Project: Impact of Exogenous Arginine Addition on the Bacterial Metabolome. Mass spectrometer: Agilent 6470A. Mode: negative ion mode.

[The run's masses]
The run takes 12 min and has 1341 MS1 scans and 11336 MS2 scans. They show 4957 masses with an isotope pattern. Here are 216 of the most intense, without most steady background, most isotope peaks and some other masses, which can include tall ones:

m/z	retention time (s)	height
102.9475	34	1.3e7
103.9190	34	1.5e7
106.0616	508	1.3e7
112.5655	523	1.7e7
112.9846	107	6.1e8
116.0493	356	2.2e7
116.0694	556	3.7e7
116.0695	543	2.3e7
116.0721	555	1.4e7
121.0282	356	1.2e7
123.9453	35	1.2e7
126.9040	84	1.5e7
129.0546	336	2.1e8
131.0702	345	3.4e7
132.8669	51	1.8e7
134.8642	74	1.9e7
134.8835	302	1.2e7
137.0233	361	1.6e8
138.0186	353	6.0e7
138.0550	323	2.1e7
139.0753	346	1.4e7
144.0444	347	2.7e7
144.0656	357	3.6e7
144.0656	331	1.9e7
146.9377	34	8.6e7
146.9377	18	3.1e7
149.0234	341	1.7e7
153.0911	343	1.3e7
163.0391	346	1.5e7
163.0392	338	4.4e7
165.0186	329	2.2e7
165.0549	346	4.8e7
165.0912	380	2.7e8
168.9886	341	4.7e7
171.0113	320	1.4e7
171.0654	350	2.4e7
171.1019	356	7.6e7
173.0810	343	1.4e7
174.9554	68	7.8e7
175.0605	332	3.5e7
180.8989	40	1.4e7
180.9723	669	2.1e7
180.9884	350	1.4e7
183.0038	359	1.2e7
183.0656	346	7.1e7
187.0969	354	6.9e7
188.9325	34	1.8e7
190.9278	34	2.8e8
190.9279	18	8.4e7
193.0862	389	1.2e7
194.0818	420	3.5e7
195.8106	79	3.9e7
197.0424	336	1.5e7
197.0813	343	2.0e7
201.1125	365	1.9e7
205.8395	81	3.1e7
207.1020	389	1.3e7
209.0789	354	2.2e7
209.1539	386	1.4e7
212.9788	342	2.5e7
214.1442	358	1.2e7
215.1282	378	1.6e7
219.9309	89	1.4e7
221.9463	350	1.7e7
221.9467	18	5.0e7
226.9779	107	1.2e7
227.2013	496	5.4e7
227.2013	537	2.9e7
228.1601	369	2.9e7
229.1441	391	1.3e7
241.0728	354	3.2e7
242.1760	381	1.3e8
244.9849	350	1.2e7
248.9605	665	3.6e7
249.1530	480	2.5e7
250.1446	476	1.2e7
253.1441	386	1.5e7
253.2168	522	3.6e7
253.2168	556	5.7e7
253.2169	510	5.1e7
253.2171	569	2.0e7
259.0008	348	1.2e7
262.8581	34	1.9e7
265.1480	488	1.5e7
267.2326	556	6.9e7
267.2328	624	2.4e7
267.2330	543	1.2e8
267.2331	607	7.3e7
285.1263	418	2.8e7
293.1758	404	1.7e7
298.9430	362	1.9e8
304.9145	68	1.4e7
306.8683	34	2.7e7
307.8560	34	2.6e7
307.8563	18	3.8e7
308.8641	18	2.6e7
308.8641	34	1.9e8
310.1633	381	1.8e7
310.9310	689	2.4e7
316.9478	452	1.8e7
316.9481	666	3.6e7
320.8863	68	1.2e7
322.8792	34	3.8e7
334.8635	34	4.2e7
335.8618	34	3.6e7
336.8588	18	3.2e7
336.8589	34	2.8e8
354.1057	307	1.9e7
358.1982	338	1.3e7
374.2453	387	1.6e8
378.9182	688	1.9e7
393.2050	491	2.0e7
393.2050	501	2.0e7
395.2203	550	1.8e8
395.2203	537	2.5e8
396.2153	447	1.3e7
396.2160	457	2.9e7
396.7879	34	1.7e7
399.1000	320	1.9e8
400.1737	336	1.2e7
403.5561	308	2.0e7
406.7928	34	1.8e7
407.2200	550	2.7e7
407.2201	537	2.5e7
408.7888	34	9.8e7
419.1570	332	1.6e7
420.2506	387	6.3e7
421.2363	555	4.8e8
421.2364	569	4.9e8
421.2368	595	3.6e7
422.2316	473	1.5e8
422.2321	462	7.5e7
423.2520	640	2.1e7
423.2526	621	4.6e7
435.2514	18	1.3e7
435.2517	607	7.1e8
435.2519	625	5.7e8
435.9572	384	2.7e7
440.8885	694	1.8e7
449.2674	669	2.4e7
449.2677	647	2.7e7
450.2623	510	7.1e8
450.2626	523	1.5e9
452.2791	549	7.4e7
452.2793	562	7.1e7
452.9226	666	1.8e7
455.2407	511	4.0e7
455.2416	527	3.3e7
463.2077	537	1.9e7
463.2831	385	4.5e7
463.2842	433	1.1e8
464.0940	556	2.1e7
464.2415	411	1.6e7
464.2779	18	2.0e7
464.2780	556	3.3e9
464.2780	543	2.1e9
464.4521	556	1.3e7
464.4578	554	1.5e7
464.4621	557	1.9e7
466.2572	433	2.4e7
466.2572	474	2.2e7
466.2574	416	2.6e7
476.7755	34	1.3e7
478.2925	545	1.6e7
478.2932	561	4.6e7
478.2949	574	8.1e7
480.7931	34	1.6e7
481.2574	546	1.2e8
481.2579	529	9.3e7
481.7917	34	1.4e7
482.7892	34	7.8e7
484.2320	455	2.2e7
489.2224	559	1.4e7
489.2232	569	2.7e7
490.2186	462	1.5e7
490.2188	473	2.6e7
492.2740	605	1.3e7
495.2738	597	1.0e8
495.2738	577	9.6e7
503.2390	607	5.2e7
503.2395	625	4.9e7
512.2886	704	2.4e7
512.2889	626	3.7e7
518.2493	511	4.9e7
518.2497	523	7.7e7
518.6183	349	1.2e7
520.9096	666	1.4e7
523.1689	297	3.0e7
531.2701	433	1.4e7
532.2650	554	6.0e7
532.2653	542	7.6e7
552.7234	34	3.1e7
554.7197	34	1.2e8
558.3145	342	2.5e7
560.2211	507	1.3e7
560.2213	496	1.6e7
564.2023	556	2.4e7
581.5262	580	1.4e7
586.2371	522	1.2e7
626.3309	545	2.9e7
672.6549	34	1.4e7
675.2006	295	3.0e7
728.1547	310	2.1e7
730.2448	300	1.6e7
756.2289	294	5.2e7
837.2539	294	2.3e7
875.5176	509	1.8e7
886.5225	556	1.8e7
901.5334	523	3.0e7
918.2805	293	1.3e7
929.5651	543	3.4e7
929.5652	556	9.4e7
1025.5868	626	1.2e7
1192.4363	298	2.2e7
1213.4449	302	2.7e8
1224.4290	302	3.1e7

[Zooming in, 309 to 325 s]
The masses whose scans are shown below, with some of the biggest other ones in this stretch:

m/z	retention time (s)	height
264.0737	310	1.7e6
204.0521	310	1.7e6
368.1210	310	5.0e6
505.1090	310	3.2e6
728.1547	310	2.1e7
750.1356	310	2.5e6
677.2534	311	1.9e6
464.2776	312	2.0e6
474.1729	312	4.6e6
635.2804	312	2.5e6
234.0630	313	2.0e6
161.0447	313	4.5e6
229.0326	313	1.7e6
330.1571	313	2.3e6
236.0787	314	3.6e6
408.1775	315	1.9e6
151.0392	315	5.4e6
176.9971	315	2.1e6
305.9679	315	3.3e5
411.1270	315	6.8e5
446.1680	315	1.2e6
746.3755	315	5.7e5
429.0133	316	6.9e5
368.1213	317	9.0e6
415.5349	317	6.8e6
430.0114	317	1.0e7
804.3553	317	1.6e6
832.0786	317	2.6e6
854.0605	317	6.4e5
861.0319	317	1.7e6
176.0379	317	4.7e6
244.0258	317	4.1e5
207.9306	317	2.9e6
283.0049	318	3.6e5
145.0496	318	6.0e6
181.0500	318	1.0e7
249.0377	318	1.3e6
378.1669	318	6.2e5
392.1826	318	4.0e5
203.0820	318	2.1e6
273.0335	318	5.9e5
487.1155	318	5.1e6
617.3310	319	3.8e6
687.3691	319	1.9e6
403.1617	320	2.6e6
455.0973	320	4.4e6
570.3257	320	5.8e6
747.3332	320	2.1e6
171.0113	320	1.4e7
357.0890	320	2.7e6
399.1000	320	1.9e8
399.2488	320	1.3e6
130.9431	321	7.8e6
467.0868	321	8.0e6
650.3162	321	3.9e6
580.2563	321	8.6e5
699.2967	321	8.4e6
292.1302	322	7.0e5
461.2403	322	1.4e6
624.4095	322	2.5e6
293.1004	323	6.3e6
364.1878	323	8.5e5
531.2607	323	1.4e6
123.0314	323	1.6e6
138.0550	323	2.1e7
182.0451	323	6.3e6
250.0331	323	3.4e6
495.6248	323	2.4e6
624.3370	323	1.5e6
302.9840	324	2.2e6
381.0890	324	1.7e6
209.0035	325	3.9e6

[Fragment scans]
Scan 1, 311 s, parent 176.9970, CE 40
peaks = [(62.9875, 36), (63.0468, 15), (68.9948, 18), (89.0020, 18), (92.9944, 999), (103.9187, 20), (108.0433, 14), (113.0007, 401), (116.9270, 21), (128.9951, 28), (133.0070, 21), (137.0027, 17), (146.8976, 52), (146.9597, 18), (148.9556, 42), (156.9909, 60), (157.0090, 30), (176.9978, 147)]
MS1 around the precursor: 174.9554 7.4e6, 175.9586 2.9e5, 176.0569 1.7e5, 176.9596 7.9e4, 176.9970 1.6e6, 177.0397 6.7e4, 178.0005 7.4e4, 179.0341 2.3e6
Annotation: Composition C4H2F5O2-; not identified further. Estimated probability 0.99.
Peak formulas, by exact mass:
92.9944 = C3F3- loss of CH2F2O2
113.0007 = C3HF4- loss of CHFO2
156.9909 = C4HF4O2- loss of HF
176.9978 = C4H2F5O2- precursor

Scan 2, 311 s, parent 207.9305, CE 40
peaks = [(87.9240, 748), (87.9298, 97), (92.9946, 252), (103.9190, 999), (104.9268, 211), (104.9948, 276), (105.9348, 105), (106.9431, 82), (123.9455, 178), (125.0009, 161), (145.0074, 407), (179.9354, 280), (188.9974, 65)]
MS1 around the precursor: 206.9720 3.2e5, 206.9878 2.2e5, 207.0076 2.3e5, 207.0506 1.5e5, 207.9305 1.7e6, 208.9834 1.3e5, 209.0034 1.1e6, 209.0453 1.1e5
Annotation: Likely inorganic or metal-containing ion. Estimated probability 0.80.

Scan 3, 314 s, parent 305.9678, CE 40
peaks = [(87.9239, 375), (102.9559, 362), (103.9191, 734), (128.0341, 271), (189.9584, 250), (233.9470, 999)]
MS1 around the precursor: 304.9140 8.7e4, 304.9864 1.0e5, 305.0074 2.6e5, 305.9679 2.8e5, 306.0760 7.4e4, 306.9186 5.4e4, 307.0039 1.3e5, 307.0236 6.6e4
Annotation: Likely inorganic or metal-containing ion. Estimated probability 0.80.

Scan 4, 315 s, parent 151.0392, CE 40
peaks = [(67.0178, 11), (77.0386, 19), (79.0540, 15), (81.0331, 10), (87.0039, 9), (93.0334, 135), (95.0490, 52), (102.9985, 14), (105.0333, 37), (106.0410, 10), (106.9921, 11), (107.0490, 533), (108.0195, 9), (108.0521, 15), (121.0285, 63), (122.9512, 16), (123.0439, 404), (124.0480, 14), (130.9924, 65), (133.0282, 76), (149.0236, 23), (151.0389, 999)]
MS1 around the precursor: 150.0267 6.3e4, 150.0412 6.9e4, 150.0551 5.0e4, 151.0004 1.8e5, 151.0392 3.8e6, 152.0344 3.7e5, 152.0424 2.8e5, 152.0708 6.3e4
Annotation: Composition C8H7O3-; not identified further. Estimated probability 1.00.
Peak formulas, by exact mass:
93.0334 = C6H5O- loss of C2H2O2
95.0490 = C6H7O- loss of C2O2
105.0333 = C7H5O- loss of CH2O2
107.0490 = C7H7O- loss of CO2
121.0285 = C7H5O2- loss of CH2O
123.0439 = C7H7O2- loss of CO
133.0282 = C8H5O2- loss of H2O
151.0389 = C8H7O3- precursor

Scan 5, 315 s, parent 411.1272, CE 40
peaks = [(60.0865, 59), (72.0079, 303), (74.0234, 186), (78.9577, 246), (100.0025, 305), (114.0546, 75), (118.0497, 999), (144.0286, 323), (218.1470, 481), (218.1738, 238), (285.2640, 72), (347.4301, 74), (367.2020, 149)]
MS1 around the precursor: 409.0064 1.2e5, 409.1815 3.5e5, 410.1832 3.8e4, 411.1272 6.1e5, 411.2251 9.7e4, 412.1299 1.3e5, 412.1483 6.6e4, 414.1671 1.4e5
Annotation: [M-H]- of C15H20N6O8, probably N6-Threonylcarbamoyladenosine, CC(O)C(NC(=O)Nc1ncnc2c1ncn2C1OC(CO)C(O)C1O)C(=O)O. Estimated probability 0.81.
Peak formulas, by exact mass:
72.0079 = C2H2NO2-
74.0234 = C2H4NO2- glycinate
100.0025 = C3H2NO3-
114.0546 = C5H8NO2-
118.0497 = C4H8NO3- from *NC(C(=O)O)C(C)O
144.0286 = C5H6NO4- from *C(=O)NC(C(=O)O)C(C)O
Ranked candidates for C15H20N6O8 [M-H]-:
N6-Threonylcarbamoyladenosine, CC(O)C(NC(=O)Nc1ncnc2c1ncn2C1OC(CO)C(O)C1O)C(=O)O 81%
not listed 19%

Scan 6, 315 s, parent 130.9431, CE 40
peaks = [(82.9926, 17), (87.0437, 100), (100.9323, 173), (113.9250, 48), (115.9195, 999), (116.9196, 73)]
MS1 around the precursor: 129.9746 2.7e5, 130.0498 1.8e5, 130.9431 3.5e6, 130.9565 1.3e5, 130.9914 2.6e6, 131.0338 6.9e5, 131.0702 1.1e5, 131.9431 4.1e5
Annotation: Likely inorganic or metal-containing ion. Estimated probability 0.80. The spectrum may be mixed.

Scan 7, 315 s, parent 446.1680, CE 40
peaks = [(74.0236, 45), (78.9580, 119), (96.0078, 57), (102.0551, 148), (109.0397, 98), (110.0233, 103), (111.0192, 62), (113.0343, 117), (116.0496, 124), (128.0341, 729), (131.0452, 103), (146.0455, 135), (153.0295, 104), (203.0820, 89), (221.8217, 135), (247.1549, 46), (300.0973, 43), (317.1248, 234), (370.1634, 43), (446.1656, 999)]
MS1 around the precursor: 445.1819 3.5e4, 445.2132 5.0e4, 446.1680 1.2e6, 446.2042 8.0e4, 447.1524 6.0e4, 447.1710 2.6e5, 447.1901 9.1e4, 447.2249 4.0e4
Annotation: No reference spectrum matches. Formula candidates: C18H29N3O8P- 0.22. Mass differences fit C5H7NO3 to 317.1248.

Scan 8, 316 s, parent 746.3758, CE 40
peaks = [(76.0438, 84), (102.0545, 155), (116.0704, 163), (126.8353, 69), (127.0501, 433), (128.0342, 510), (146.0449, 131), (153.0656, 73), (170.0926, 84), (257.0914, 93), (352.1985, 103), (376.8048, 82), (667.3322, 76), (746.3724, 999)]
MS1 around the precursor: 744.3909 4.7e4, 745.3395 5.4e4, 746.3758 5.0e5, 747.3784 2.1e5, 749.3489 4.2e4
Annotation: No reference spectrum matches. No formula scored well.

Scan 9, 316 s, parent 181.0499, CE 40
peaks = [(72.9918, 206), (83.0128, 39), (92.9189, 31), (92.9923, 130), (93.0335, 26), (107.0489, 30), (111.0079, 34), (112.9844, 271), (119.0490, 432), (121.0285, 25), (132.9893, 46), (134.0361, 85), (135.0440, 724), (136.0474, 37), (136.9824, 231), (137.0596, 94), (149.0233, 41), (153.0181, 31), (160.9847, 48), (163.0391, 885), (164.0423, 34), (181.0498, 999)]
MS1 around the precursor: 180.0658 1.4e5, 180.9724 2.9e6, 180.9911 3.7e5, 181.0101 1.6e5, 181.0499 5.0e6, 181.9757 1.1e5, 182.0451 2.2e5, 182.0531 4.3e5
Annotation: C9H10O4, seen as [M-H]-. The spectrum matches Hydroxyphenyllactic acid, O=C(O)C(O)Cc1ccc(O)cc1 (MSI level 2). Could also be 4-Hydroxyphenyllactic acid (CC(O)(C(=O)O)c1ccc(O)cc1). Belongs to Phenylpropanoids and polyketides / Phenylpropanoic acids.
Peak formulas, by exact mass:
72.9918 = C2HO3-
93.0335 = C6H5O- loss of C3H4O3
107.0489 = C7H7O- loss of C2H2O3
119.0490 = C8H7O- loss of CH2O3
121.0285 = C7H5O2- loss of C2H4O2
135.0440 = C8H7O2- loss of CH2O2
163.0391 = C9H7O3- loss of H2O
181.0498 = C9H9O4- precursor

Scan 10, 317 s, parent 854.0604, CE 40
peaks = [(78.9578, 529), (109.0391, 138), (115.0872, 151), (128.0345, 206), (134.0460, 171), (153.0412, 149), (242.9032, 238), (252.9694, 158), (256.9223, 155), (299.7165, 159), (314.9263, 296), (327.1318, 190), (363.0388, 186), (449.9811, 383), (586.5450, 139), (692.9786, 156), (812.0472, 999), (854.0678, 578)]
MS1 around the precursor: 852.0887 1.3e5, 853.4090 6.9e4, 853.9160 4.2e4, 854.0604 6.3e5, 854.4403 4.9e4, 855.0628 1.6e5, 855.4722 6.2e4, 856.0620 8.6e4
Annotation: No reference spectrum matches. No formula scored well. Mass differences fit C2H2O to 812.0472.

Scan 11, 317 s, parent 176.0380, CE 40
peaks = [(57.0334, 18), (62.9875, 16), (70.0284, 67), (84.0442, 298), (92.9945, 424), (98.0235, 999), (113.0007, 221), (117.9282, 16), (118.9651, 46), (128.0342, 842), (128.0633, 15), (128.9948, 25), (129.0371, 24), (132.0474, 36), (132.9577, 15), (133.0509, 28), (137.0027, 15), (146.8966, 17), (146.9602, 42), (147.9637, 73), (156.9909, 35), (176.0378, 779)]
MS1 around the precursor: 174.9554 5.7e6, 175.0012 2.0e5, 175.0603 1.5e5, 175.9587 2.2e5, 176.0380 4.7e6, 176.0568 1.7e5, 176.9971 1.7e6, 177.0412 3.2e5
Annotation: [M-H]- of C6H11NO3S, probably N-formyl-l-methionine, CSCCC(NC=O)C(=O)O. Estimated probability 0.71. Class: Carboxylic acids and derivatives.
Peak formulas, by exact mass:
70.0284 = C3H4NO-
84.0442 = C4H6NO- loss of C2H4O2S
98.0235 = C4H4NO2- loss of C2H6OS
128.0342 = C5H6NO3- loss of CH4S
176.0378 = C6H10NO3S- precursor
Ranked candidates for C6H11NO3S [M-H]-:
N-formyl-l-methionine, CSCCC(NC=O)C(=O)O 71%
not listed 29%

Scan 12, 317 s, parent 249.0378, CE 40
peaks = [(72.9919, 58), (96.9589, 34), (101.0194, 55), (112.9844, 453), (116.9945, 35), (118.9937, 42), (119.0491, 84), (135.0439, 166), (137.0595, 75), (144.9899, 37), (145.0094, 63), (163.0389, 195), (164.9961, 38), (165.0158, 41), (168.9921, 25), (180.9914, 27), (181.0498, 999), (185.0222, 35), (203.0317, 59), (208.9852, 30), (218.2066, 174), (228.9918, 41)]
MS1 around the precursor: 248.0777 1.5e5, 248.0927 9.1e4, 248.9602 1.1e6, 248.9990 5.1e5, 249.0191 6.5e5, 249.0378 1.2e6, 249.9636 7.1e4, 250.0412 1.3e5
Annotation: Appears at about the same time as scan 9, and the two masses fit one molecule, C9H10O4, as [M-H]- there and [M-H+HCOONa]- here. So this ion is probably C10H10NaO6-.
Peak formulas, by exact mass:
112.9844 = C2H2NaO4-
119.0491 = C8H7O-
135.0439 = C8H7O2-
137.0595 = C8H9O2-
145.0094 = C3H6NaO5-
163.0389 = C9H7O3- loss of CH3NaO3
165.0158 = C6H6NaO4- loss of C4H4O2
181.0498 = C9H9O4- loss of CHNaO2
203.0317 = C9H8NaO4- loss of CH2O2

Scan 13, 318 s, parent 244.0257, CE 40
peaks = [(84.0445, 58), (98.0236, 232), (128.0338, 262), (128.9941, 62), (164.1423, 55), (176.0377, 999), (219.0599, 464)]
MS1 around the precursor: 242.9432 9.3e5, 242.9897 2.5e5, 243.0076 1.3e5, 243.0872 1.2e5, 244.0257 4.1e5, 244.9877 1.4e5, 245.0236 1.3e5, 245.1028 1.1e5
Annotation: Comes out with scan 11, and the two masses fit one molecule, C6H11NO3S, as [M-H]- there and [M-H+HCOONa]- here. Tentatively N-formyl-l-methionine, CSCCC(NC=O)C(=O)O (C6H11NO3S, [M-H+HCOONa]-). Estimated probability 0.63. Class: Carboxylic acids and derivatives. Another ion of the same compound would help confirm this.
Peak formulas, by exact mass:
84.0445 = C4H6NO-
98.0236 = C4H4NO2-
128.0338 = C5H6NO3-
176.0377 = C6H10NO3S- loss of CHNaO2

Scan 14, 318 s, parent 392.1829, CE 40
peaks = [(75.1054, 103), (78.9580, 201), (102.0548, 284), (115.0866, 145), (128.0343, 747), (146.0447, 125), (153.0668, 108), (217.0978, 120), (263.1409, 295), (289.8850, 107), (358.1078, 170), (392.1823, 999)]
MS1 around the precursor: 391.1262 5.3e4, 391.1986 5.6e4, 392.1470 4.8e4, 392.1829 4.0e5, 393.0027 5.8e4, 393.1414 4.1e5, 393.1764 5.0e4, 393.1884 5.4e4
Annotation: Composition C19H26N3O6-; not identified further. Estimated probability 0.98. Class: Polypeptides. This scan alone may not settle the call.
Peak formulas, by exact mass:
102.0548 = C4H8NO2-
115.0866 = C5H11N2O-
128.0343 = C5H6NO3-
146.0447 = C5H8NO4-
153.0668 = C7H9N2O2-
217.0978 = C12H13N2O2-
392.1823 = C19H26N3O6- precursor

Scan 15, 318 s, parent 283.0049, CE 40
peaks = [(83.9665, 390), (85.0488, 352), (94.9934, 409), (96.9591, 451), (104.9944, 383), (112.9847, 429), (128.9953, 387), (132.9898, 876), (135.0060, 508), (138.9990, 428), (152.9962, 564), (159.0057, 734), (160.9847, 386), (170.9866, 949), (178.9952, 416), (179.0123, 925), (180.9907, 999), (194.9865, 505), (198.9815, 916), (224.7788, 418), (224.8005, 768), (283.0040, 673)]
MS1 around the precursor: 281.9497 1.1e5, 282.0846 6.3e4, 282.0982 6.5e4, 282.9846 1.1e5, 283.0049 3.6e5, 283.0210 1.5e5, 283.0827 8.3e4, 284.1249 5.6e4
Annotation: Composition C7H5F6O5-; not identified further. Another ion of the same compound would help confirm this. Estimated probability 0.93.
Peak formulas, by exact mass:
104.9944 = C4F3-
112.9847 = C2F3O2-
132.9898 = C5F3O-
135.0060 = C5H2F3O-
159.0057 = C4H3F4O2-
179.0123 = C4H4F5O2-
283.0040 = C7H5F6O5- precursor

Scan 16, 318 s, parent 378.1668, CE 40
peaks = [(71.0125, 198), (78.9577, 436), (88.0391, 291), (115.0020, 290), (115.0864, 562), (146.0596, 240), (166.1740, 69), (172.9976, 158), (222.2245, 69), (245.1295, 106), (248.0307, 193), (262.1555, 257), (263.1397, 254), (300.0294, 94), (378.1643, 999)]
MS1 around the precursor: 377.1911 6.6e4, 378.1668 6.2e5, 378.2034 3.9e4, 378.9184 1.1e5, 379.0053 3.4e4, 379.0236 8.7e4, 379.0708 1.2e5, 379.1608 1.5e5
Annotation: C18H24N3O6-; most likely C18H25N3O6 as [M-H]-. No structure assigned. Estimated probability 0.79.
Peak formulas, by exact mass:
71.0125 = C3H3O2-
88.0391 = C3H6NO2-
115.0020 = C4H3O4-
115.0864 = C5H11N2O-
146.0596 = C9H8NO-
245.1295 = C14H17N2O2-
248.0307 = C10H6N3O5-
262.1555 = C14H20N3O2-
263.1397 = C14H19N2O3-
378.1643 = C18H24N3O6- precursor
Ranked candidates for C18H25N3O6 [M-H]-:
Val-Phe-Asp, CC(C)C(N)C(=O)NC(Cc1ccccc1)C(=O)NC(CC(=O)O)C(=O)O 34%
not listed 66%

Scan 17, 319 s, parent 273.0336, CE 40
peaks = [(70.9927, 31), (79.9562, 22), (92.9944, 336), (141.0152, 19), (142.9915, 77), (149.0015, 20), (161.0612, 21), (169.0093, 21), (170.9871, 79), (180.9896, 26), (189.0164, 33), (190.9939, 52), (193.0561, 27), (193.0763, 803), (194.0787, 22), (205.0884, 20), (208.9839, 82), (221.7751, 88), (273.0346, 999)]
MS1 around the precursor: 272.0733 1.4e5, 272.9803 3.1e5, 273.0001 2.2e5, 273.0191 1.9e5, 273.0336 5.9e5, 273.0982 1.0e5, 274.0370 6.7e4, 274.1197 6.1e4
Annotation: [M-H]- of C13H10N2O3S: Ensulizole, O=S(=O)(O)c1ccc2nc(-c3ccccc3)[nH]c2c1. Estimated probability 1.00. Class: Benzimidazoles.
Peak formulas, by exact mass:
142.9915 = C4H3N2O2S-
170.9871 = C5H3N2O3S-
193.0763 = C13H9N2- from *c1ccc2nc(-c3ccccc3)[nH]c2c1
273.0346 = C13H9N2O3S- precursor
Ranked candidates for C13H10N2O3S [M-H]-:
Ensulizole, O=S(=O)(O)c1ccc2nc(-c3ccccc3)[nH]c2c1 100%
not listed 0%

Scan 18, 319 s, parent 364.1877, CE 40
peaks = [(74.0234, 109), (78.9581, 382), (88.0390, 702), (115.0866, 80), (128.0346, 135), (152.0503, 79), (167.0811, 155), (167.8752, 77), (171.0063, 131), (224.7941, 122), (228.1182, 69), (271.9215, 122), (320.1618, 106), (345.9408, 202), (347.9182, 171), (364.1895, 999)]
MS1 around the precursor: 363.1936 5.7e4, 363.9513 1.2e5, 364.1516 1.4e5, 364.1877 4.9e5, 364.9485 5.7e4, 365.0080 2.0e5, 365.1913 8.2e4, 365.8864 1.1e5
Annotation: Best ion formula, uncertain: C18H26N3O5-. This scan alone may not settle the call. Estimated probability 0.73.
Peak formulas, by exact mass:
74.0234 = C2H4NO2-
88.0390 = C3H6NO2-
115.0866 = C5H11N2O-
128.0346 = C5H6NO3-
152.0503 = C11H6N-
167.0811 = C8H11N2O2-
320.1618 = C16H22N3O4- loss of C2H4O
364.1895 = C18H26N3O5- precursor
Ranked candidates for C18H27N3O5 [M-H]-:
Thr-Val-Phe, CC(C)C(NC(=O)C(N)C(C)O)C(=O)NC(Cc1ccccc1)C(=O)O 24%
Val-Thr-Phe, CC(C)C(N)C(=O)NC(C(=O)NC(Cc1ccccc1)C(=O)O)C(C)O 9%
not listed 67%

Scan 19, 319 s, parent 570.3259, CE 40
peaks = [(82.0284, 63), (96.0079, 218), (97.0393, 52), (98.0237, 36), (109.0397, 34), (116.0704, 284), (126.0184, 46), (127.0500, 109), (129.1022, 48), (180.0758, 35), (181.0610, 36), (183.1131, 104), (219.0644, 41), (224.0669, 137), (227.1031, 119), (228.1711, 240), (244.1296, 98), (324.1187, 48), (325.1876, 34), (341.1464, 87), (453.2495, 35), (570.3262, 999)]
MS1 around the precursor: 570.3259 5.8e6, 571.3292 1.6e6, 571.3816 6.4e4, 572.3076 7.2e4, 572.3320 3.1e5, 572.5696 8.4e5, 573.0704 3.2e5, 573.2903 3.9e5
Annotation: Composition C25H44N7O8-; not identified further. Estimated probability 0.99. Class: Carboxylic acids and derivatives.
Peak formulas, by exact mass:
82.0284 = C4H4NO-
96.0079 = C4H2NO2-
97.0393 = C4H5N2O-
98.0237 = C4H4NO2-
109.0397 = C5H5N2O-
116.0704 = C5H10NO2-
126.0184 = C5H4NO3-
127.0500 = C5H7N2O2-
129.1022 = C6H13N2O-
180.0758 = C8H10N3O2-
181.0610 = C8H9N2O3-
183.1131 = C9H15N2O2-
228.1711 = C11H22N3O2-
324.1187 = C14H18N3O6-
341.1464 = C14H21N4O6-
570.3262 = C25H44N7O8- precursor

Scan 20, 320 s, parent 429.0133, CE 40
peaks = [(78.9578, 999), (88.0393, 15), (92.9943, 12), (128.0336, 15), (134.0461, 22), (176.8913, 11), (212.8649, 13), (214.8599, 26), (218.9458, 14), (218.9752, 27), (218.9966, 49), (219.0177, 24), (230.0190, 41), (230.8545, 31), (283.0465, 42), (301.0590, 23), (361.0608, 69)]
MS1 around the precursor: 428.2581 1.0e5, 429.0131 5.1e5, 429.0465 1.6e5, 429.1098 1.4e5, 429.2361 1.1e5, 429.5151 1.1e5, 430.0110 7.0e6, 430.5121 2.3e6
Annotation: Likely inorganic or metal-containing ion. Estimated probability 0.80.

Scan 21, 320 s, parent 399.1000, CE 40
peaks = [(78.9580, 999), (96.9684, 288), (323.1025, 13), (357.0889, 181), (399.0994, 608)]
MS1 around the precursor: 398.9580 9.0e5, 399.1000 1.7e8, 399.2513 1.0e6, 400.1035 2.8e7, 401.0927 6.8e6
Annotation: Tentatively S-acetylphosphopantotheine, CC(=O)SCCNC(=O)CCNC(=O)C(O)C(C)(C)COP(=O)(O)O or a related isomer (C13H25N2O8PS, [M-H]-). Estimated probability 0.51. Class: Carboxylic acids and derivatives.
Peak formulas, by exact mass:
78.9580 = O3P-
96.9684 = H2O4P-
357.0889 = C11H22N2O7PS- loss of C2H2O
399.0994 = C13H24N2O8PS- precursor
Ranked candidates for C13H25N2O8PS [M-H]-:
S-acetylphosphopantotheine, CC(=O)SCCNC(=O)CCNC(=O)C(O)C(C)(C)COP(=O)(O)O 38%
not listed 62%

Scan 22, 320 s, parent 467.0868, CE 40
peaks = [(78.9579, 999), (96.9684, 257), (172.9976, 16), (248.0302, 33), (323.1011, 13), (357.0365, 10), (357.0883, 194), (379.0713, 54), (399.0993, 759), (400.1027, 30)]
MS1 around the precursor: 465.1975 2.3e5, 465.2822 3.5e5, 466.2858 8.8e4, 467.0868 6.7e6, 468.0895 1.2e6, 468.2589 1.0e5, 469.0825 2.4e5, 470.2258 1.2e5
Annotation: Appears at about the same time as scan 21, and the two masses fit one molecule, C13H25N2O8PS, as [M-H]- there and [M-H+HCOONa]- here. That would make the ion C14H25N2NaO10PS-.
Peak formulas, by exact mass:
78.9579 = O3P-
96.9684 = H2O4P-

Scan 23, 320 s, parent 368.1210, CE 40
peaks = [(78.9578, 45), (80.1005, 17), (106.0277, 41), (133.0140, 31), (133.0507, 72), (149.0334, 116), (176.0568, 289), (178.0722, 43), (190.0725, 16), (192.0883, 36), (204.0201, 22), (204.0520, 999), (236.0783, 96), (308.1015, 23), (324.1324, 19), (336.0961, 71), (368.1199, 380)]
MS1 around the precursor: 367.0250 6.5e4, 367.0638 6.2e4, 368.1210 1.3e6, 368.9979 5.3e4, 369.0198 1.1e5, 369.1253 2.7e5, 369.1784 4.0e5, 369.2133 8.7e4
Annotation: C14H18N5O7-; most likely C14H19N5O7 as [M-H]-. No structure assigned. Estimated probability 0.98. Class: Purine nucleosides.
Peak formulas, by exact mass:
236.0783 = C9H10N5O3-
336.0961 = C13H14N5O6- loss of CH4O
368.1199 = C14H18N5O7- precursor
Ranked candidates for C14H19N5O7 [M-H]-:
N2-(1-Methoxycarbonylethyl)guanosine, COC(=O)C(C)Nc1nc2c(ncn2C2OC(CO)C(O)C2O)c(=O)[nH]1 46%
not listed 54%

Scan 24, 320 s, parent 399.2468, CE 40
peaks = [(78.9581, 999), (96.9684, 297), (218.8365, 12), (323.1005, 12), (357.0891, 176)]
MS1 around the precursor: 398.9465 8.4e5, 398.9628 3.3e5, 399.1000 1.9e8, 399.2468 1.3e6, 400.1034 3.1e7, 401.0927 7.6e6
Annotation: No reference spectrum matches. Formula candidates: C18H40O7P- 0.19. The spectrum may be mixed.

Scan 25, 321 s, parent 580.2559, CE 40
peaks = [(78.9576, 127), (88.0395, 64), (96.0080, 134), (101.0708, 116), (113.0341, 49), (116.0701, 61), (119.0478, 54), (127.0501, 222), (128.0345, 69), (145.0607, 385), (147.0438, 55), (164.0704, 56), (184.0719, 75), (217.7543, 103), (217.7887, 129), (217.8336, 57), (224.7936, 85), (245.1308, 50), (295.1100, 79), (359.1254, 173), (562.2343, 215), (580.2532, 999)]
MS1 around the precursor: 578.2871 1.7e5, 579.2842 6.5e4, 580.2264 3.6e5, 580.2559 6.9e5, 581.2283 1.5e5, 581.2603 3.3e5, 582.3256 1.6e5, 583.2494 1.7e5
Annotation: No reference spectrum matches. No formula scored well.

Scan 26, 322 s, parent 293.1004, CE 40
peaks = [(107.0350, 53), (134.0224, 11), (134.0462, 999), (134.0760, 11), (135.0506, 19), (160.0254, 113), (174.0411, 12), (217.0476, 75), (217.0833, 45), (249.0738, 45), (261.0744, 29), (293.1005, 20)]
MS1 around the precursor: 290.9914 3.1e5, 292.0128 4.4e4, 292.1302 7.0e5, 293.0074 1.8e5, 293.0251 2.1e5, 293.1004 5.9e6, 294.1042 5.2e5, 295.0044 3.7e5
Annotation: C11H13N6O4-; most likely C11H14N6O4 as [M-H]-. No structure assigned. Estimated probability 0.96. Class: Carboxylic acids and derivatives.
Peak formulas, by exact mass:
217.0476 = C8H5N6O2- loss of C3H8O2
217.0833 = C9H9N6O- loss of C2H4O3
293.1005 = C11H13N6O4- precursor
Ranked candidates for C11H14N6O4 [M-H]-:
COC(=O)C(NC(=O)Nc1ncnc2nc[nH]c12)C(C)O (in silico) 22%
not listed 78%

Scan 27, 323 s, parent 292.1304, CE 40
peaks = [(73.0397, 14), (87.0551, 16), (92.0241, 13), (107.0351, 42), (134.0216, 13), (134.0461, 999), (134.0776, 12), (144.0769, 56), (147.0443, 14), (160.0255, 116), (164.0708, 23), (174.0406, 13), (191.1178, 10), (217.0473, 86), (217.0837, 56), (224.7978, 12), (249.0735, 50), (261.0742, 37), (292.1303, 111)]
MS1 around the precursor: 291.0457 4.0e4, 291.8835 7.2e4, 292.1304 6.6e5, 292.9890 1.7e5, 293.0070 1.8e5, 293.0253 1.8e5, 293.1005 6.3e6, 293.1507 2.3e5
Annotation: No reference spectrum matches. Formula candidates: C14H18N3O4- 0.85. Top candidate: [M-H]- of C14H19N3O4. Assuming C14H18N3O4-: fragment formulas: 144.0769 C5H10N3O2-, 134.0461 C4H8NO4-, 107.0351 C3H7O4-.

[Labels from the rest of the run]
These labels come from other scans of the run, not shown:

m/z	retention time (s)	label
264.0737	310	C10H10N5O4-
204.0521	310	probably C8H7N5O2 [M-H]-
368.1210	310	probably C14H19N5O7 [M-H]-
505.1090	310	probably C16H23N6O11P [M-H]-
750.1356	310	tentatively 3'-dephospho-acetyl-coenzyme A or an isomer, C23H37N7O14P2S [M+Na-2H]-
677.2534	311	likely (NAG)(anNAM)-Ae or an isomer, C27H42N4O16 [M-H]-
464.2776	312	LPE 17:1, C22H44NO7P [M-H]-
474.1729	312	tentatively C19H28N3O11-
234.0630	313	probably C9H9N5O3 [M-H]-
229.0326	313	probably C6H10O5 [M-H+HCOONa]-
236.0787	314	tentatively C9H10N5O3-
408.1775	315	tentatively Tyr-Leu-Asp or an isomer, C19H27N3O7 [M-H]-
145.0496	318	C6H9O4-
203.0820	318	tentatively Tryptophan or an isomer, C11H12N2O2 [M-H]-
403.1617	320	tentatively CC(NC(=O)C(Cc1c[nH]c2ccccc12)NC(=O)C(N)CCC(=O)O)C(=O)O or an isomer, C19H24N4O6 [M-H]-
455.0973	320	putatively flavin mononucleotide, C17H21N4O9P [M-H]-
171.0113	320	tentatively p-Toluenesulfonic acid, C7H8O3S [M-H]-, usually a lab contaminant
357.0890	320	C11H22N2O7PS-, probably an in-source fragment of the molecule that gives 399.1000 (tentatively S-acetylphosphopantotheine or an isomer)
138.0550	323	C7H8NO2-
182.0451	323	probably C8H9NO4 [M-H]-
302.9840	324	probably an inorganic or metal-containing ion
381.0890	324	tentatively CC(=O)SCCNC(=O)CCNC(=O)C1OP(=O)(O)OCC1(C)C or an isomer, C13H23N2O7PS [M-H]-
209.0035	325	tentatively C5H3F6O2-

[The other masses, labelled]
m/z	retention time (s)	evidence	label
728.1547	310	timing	probably [M-H]- of the molecule that gives 750.1356 (tentatively 3'-dephospho-acetyl-coenzyme A or an isomer)
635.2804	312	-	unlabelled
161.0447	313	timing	probably [M-H]- of the molecule that gives 229.0326 (C6H10O5)
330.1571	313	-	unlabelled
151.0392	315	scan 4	C8H7O3-
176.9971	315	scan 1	C4H2F5O2-
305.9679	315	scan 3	probably an inorganic or metal-containing ion
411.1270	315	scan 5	likely N6-Threonylcarbamoyladenosine, C15H20N6O8 [M-H]-
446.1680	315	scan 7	unlabelled
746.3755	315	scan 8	unlabelled
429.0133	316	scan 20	probably an inorganic or metal-containing ion
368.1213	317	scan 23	probably C14H19N5O7 [M-H]-
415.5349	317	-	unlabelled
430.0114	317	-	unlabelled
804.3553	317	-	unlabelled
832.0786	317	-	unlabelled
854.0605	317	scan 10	unlabelled
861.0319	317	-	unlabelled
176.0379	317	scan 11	likely N-formyl-l-methionine, C6H11NO3S [M-H]-
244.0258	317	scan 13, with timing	probably [M-H+HCOONa]- of the molecule that gives 176.0379 (likely N-formyl-l-methionine)
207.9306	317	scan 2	probably an inorganic or metal-containing ion
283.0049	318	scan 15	probably C7H5F6O5-
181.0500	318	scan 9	putatively Hydroxyphenyllactic acid or an isomer, C9H10O4 [M-H]-
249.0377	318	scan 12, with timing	probably [M-H+HCOONa]- of the molecule that gives 181.0500 (putatively Hydroxyphenyllactic acid or an isomer)
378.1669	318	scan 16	probably C18H25N3O6 [M-H]-
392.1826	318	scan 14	probably C19H26N3O6-
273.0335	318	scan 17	Ensulizole, C13H10N2O3S [M-H]-, usually a lab contaminant
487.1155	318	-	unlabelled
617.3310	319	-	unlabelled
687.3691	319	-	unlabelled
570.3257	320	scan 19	C25H44N7O8-
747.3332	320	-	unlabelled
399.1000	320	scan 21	tentatively S-acetylphosphopantotheine or an isomer, C13H25N2O8PS [M-H]-
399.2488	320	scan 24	unlabelled
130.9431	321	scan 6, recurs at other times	probably an inorganic or metal-containing ion (perhaps background, or a peak's tail)
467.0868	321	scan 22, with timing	probably [M-H+HCOONa]- of the molecule that gives 399.1000 (tentatively S-acetylphosphopantotheine or an isomer)
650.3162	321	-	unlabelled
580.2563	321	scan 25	unlabelled
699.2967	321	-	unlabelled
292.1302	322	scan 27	unlabelled
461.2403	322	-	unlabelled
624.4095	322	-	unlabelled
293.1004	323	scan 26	probably C11H14N6O4 [M-H]-
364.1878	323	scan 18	tentatively C18H26N3O5-
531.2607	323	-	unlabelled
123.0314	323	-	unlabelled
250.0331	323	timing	probably [M-H+HCOONa]- of the molecule that gives 182.0451 (C8H9NO4)
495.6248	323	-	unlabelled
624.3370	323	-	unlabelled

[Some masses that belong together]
- At 310 s, 2 masses probably come from one molecule, tentatively 3'-dephospho-acetyl-coenzyme A or an isomer (C23H37N7O14P2S): 750.1356 [M+Na-2H]- and 728.1547 [M-H]-.
- At 313 s, 2 masses probably come from one molecule, C6H10O5: 229.0326 [M-H+HCOONa]- and 161.0447 [M-H]-.
- At 317 s, 2 masses probably come from one molecule, likely N-formyl-l-methionine (C6H11NO3S): 176.0379 [M-H]- and 244.0258 [M-H+HCOONa]-.
- At 318 s, 2 masses probably come from one molecule, putatively Hydroxyphenyllactic acid or an isomer (C9H10O4): 181.0500 [M-H]- and 249.0377 [M-H+HCOONa]-.
- At 320 s, 3 masses probably come from one molecule, tentatively S-acetylphosphopantotheine or an isomer (C13H25N2O8PS): 399.1000 [M-H]-, 467.0868 [M-H+HCOONa]- and 357.0890 fragment.
- At 323 s, 2 masses probably come from one molecule, C8H9NO4: 182.0451 [M-H]- and 250.0331 [M-H+HCOONa]-.